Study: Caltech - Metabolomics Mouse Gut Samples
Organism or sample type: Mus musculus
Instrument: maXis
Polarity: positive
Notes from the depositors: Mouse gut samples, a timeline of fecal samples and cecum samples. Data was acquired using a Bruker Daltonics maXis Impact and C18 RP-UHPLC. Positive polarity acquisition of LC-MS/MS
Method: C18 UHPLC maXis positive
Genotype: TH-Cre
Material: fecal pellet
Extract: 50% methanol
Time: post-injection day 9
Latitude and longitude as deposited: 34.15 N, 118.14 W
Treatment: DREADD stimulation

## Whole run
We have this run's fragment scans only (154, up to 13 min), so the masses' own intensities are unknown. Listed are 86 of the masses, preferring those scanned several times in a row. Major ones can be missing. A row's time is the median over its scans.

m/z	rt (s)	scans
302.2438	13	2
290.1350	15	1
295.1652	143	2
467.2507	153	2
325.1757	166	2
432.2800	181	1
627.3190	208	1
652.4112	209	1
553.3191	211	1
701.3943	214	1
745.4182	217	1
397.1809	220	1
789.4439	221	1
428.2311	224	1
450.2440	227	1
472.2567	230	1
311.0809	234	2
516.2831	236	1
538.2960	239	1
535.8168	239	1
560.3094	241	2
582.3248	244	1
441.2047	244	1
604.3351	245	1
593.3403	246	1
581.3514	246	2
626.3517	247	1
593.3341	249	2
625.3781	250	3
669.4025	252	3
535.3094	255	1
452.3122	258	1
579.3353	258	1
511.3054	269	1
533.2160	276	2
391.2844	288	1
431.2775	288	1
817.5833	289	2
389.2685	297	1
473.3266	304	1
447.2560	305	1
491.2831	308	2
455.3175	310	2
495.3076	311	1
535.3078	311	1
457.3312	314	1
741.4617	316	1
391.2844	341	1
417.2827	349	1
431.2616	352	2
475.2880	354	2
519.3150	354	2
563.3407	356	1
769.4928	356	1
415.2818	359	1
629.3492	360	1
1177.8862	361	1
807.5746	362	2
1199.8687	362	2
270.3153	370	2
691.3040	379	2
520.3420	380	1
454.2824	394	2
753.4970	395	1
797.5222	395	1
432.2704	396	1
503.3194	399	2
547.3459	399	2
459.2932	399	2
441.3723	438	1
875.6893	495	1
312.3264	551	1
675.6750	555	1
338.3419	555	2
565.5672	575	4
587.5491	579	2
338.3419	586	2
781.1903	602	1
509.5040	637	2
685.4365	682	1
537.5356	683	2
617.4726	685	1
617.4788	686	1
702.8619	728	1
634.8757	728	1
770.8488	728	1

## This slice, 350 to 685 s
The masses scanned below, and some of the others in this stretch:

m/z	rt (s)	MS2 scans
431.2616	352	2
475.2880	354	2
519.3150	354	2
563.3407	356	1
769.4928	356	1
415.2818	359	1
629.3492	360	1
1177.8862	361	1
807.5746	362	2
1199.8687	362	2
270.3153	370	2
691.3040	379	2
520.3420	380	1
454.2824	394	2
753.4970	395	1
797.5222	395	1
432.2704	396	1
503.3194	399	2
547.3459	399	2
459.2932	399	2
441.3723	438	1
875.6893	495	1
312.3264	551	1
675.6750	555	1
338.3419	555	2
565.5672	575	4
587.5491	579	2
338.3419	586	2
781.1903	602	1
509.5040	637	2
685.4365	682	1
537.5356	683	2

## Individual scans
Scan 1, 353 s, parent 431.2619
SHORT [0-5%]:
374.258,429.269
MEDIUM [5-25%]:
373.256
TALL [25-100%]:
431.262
Ion formula probably C20H40NaO8+. Estimated probability 0.53.

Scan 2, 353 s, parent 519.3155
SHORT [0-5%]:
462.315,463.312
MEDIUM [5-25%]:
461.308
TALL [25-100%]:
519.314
Tentatively CCCCCCCCOCCOCCOCCOCCOCCOCCOCCOCC(=O)O (C24H48O10, [M+Na]+). Estimated probability 0.60. Likely class: Carboxylic acids and derivatives.
Possible structures for C24H48O10 [M+Na]+ (probability):
- CCCCCCCCOCCOCCOCCOCCOCCOCCOCCOCC(=O)O (0.60)
- none of these (0.40)

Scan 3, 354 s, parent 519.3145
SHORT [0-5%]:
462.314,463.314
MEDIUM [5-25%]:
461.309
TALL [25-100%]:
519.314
Tentatively CCCCCCCCOCCOCCOCCOCCOCCOCCOCCOCC(=O)O (C24H48O10, [M+Na]+). Estimated probability 0.60. Likely class: Carboxylic acids and derivatives.
Possible structures for C24H48O10 [M+Na]+ (probability):
- CCCCCCCCOCCOCCOCCOCCOCCOCCOCCOCC(=O)O (0.60)
- none of these (0.40)

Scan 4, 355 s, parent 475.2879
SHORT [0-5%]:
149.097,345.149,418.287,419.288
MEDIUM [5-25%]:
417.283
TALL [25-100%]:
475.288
Tentatively CCCCCCCCOCCOCCOCCOCCOCCOCCOCC(=O)O (C22H44O9, [M+Na]+). A better scan would help confirm this. Estimated probability 0.57.
Peak assignments:
- 475.288 C22H44NaO9+ (precursor)
- 345.149 C14H26NaO8+
- 149.097 C10H13O+
Possible structures for C22H44O9 [M+Na]+ (probability):
- CCCCCCCCOCCOCCOCCOCCOCCOCCOCC(=O)O (0.57)
- none of these (0.43)

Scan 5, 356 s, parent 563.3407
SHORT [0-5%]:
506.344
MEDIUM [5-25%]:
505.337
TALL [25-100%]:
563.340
Tentatively CCCCCCCCOCCOCCOCCOCCOCCOCCOCCOCCOCC(=O)O (C26H52O11, [M+Na]+). A better scan would help confirm this. Estimated probability 0.60.
Peak assignments:
- 563.340 C26H52NaO11+ (precursor)
- 505.337 C26H49O9+
Possible structures for C26H52O11 [M+Na]+ (probability):
- CCCCCCCCOCCOCCOCCOCCOCCOCCOCCOCCOCC(=O)O (0.60)
- none of these (0.40)

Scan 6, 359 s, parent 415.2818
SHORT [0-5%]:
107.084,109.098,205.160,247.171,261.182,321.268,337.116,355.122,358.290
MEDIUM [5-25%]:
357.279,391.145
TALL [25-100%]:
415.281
Likely formula C24H40O4 ([M+Na]+, ion C24H40NaO4+).

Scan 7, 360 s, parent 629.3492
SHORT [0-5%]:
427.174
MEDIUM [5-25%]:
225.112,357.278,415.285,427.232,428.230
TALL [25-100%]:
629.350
Ion formula probably C30H54NaO12+. Estimated probability 0.76.
Peak assignments:
- 629.350 C30H54NaO12+ (precursor)
- 427.174 C15H32NaO12+
- 225.112 C12H17O4+

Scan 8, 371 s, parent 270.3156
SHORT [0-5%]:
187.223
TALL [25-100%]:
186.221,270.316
Composition C18H40N+; not identified further. Estimated probability 1.00. Likely class: Organonitrogen compounds.
Peak assignments:
- 270.316 C18H40N+ (precursor)
- 186.221 C12H28N+ loss of C6H12

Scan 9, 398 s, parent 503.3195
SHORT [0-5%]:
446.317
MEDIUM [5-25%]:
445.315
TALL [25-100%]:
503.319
Ion formula probably C24H48NaO9+. Estimated probability 0.59.
Possible structures for C24H48O9 [M+Na]+ (probability):
- CCCCCCCCCCOCCOCCOCCOCCOCCOCCOCC(=O)O (0.43)
- none of these (0.57)

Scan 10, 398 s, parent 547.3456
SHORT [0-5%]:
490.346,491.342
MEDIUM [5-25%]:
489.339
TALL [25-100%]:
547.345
Likely formula C26H52O10 ([M+Na]+, ion C26H52NaO10+). Estimated probability 0.82.
Possible structures for C26H52O10 [M+Na]+ (probability):
- CCCCCCCCCCOCCOCCOCCOCCOCCOCCOCCOCC(=O)O (0.46)
- none of these (0.54)

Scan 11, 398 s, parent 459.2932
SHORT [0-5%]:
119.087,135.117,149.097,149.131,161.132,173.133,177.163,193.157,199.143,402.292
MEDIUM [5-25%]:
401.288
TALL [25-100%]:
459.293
Likely formula C22H44O8 ([M+Na]+, ion C22H44NaO8+). Estimated probability 0.71.
Peak assignments:
- 459.293 C22H44NaO8+ (precursor)
- 149.131 C11H17+
- 135.117 C10H15+
Possible structures for C22H44O8 [M+Na]+ (probability):
- CCCCCCCCCCOCCOCCOCCOCCOCCOCC(=O)O (0.45)
- none of these (0.55)

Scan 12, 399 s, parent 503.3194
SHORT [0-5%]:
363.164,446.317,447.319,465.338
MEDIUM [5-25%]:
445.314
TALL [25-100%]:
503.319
Likely formula C24H48O9 ([M+Na]+, ion C24H48NaO9+). Estimated probability 0.73.
Possible structures for C24H48O9 [M+Na]+ (probability):
- CCCCCCCCCCOCCOCCOCCOCCOCCOCCOCC(=O)O (0.45)
- none of these (0.55)

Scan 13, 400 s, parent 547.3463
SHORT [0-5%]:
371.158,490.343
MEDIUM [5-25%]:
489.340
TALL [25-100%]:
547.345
Likely formula C26H52O10 ([M+Na]+, ion C26H52NaO10+). A better scan would help confirm this. Estimated probability 0.76.
Possible structures for C26H52O10 [M+Na]+ (probability):
- CCCCCCCCCCOCCOCCOCCOCCOCCOCCOCCOCC(=O)O (0.33)
- none of these (0.67)

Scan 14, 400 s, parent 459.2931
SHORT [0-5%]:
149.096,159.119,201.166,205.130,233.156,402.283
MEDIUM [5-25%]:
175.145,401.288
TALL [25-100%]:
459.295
Ion formula probably C22H44NaO8+. Estimated probability 0.63.
Peak assignments:
- 459.295 C22H44NaO8+ (precursor)
- 149.096 C10H13O+
Possible structures for C22H44O8 [M+Na]+ (probability):
- CCCCCCCCCCOCCOCCOCCOCCOCCOCC(=O)O (0.45)
- none of these (0.55)

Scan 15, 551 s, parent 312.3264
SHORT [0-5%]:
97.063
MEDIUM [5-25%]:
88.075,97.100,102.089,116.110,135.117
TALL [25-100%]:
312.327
Likely formula C20H41NO ([M+H]+, ion C20H42NO+). Estimated probability 0.94. Likely class: Fatty Acyls.
Peak assignments:
- 312.327 C20H42NO+ (precursor)
- 135.117 C10H15+
- 97.100 C7H13+
- 97.063 C6H9O+
- 88.075 C4H10NO+

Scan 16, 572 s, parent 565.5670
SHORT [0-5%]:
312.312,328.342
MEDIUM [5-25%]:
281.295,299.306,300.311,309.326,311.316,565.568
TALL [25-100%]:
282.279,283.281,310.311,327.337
[M+H]+ of C36H72N2O2; probably N-[2-(hexadecanoylamino)ethyl]octadecanamide, CCCCCCCCCCCCCCCCCC(=O)NCCNC(=O)CCCCCCCCCCCCCCC or a near isomer. Estimated probability 0.73. Likely class: Fatty Acyls.
Peak assignments:
- 565.568 C36H73N2O2+ (precursor)
- 327.337 C20H43N2O+
- 310.311 C20H40NO+
- 309.326 C20H41N2+
- 299.306 C18H39N2O+
- 282.279 C18H36NO+
- 281.295 C18H37N2+

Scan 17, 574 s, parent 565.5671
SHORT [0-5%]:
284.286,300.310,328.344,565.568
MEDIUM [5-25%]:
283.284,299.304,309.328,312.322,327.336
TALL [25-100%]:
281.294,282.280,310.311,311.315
Composition C36H73N2O2+; not identified further.

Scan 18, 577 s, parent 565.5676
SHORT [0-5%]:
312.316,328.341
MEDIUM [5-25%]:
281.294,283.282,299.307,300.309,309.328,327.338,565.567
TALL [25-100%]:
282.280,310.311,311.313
[M+H]+ of C36H72N2O2; probably N-[2-(hexadecanoylamino)ethyl]octadecanamide, CCCCCCCCCCCCCCCCCC(=O)NCCNC(=O)CCCCCCCCCCCCCCC or a near isomer. Estimated probability 0.73. Likely class: Fatty Acyls.
Peak assignments:
- 565.567 C36H73N2O2+ (precursor)
- 327.338 C20H43N2O+
- 310.311 C20H40NO+
- 299.307 C18H39N2O+
- 282.280 C18H36NO+
- 281.294 C18H37N2+

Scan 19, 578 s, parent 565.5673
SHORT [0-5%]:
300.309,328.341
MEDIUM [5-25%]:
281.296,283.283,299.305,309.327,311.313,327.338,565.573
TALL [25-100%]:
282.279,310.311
[M+H]+ of C36H72N2O2; probably N-[2-(hexadecanoylamino)ethyl]octadecanamide, CCCCCCCCCCCCCCCCCC(=O)NCCNC(=O)CCCCCCCCCCCCCCC or a near isomer. Estimated probability 0.73. Likely class: Fatty Acyls.
Peak assignments:
- 327.338 C20H43N2O+
- 310.311 C20H40NO+
- 309.327 C20H41N2+
- 299.305 C18H39N2O+
- 282.279 C18H36NO+
- 281.296 C18H37N2+

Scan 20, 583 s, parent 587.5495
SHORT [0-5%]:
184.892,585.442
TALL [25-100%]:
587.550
Appears at about the same time as scan 16, and together they fit one molecule, C36H72N2O2, as [M+H]+ there and [M+Na]+ here. That would make the ion C36H72N2NaO2+.

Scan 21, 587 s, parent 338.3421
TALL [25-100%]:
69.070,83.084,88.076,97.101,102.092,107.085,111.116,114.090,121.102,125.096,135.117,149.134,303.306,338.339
Likely formula C22H43NO ([M+H]+, ion C22H44NO+). Estimated probability 0.93. Likely class: Fatty Acyls.
Peak assignments:
- 338.339 C22H44NO+ (precursor)
- 135.117 C10H15+
- 125.096 C8H13O+
- 121.102 C9H13+
- 114.090 C6H12NO+
- 111.116 C8H15+
- 107.085 C8H11+
- 102.092 C5H12NO+
- 97.101 C7H13+
- 88.076 C4H10NO+
- 69.070 C5H9+

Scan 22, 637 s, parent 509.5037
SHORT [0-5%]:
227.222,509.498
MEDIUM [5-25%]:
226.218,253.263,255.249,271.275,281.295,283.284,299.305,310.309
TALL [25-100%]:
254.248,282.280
Tentatively N-[2-(tetradecanoylamino)ethyl]hexadecanamide, CCCCCCCCCCCCCCCC(=O)NCCNC(=O)CCCCCCCCCCCCC or a related isomer (C32H64N2O2, [M+H]+). Estimated probability 0.50. Likely class: Fatty Acyls.
Peak assignments:
- 509.498 C32H65N2O2+ (precursor)
- 310.309 C20H40NO+
- 299.305 C18H39N2O+
- 282.280 C18H36NO+
- 281.295 C18H37N2+
- 254.248 C16H32NO+
- 253.263 C16H33N2+

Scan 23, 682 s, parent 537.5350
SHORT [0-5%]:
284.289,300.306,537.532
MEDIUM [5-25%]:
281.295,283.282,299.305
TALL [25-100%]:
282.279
Tentatively N-[2-(hexadecanoylamino)ethyl]hexadecanamide, CCCCCCCCCCCCCCCC(=O)NCCNC(=O)CCCCCCCCCCCCCCC or a related isomer (C34H68N2O2, [M+H]+). Estimated probability 0.68. Likely class: Fatty Acyls.
Peak assignments:
- 537.532 C34H69N2O2+ (precursor)
- 299.305 C18H39N2O+
- 282.279 C18H36NO+
- 281.295 C18H37N2+

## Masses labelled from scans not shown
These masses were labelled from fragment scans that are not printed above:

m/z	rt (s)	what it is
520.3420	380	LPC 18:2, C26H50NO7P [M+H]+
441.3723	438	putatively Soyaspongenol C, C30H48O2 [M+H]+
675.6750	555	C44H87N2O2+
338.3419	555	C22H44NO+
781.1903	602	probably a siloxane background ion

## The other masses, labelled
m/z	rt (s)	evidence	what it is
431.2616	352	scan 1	tentatively C20H40NaO8+
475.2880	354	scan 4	tentatively CCCCCCCCOCCOCCOCCOCCOCCOCCOCC(=O)O, C22H44O9 [M+Na]+, usually a lab contaminant
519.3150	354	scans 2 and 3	tentatively CCCCCCCCOCCOCCOCCOCCOCCOCCOCCOCC(=O)O, C24H48O10 [M+Na]+, usually a lab contaminant
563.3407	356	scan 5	tentatively CCCCCCCCOCCOCCOCCOCCOCCOCCOCCOCCOCC(=O)O, C26H52O11 [M+Na]+, usually a lab contaminant
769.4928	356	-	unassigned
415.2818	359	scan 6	probably C24H40O4 [M+Na]+
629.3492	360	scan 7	tentatively C30H54NaO12+
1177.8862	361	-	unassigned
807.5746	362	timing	probably [2M+Na]+ of the molecule that gives 415.2818 (C24H40O4)
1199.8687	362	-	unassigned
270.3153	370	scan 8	C18H40N+
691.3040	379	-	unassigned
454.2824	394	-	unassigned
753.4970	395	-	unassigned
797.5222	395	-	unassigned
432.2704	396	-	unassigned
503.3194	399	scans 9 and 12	probably C24H48O9 [M+Na]+
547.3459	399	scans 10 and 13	probably C26H52O10 [M+Na]+
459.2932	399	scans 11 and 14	probably C22H44O8 [M+Na]+
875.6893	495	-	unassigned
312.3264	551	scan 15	probably C20H41NO [M+H]+
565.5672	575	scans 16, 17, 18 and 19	likely N-[2-(hexadecanoylamino)ethyl]octadecanamide or an isomer, C36H72N2O2 [M+H]+, usually a lab contaminant
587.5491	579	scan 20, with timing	probably [M+Na]+ of the molecule that gives 565.5672 (likely N-[2-(hexadecanoylamino)ethyl]octadecanamide or an isomer), usually a lab contaminant
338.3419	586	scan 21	probably C22H43NO [M+H]+
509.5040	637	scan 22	tentatively N-[2-(tetradecanoylamino)ethyl]hexadecanamide or an isomer, C32H64N2O2 [M+H]+, usually a lab contaminant
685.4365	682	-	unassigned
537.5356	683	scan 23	tentatively N-[2-(hexadecanoylamino)ethyl]hexadecanamide or an isomer, C34H68N2O2 [M+H]+, usually a lab contaminant

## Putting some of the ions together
- At 359 s, 2 masses probably come from one molecule, C24H40O4: 415.2818 [M+Na]+ and 807.5746 [2M+Na]+.
- At 575 s, 2 masses probably come from one molecule, likely N-[2-(hexadecanoylamino)ethyl]octadecanamide or an isomer (C36H72N2O2), usually a lab contaminant: 565.5672 [M+H]+ and 587.5491 [M+Na]+.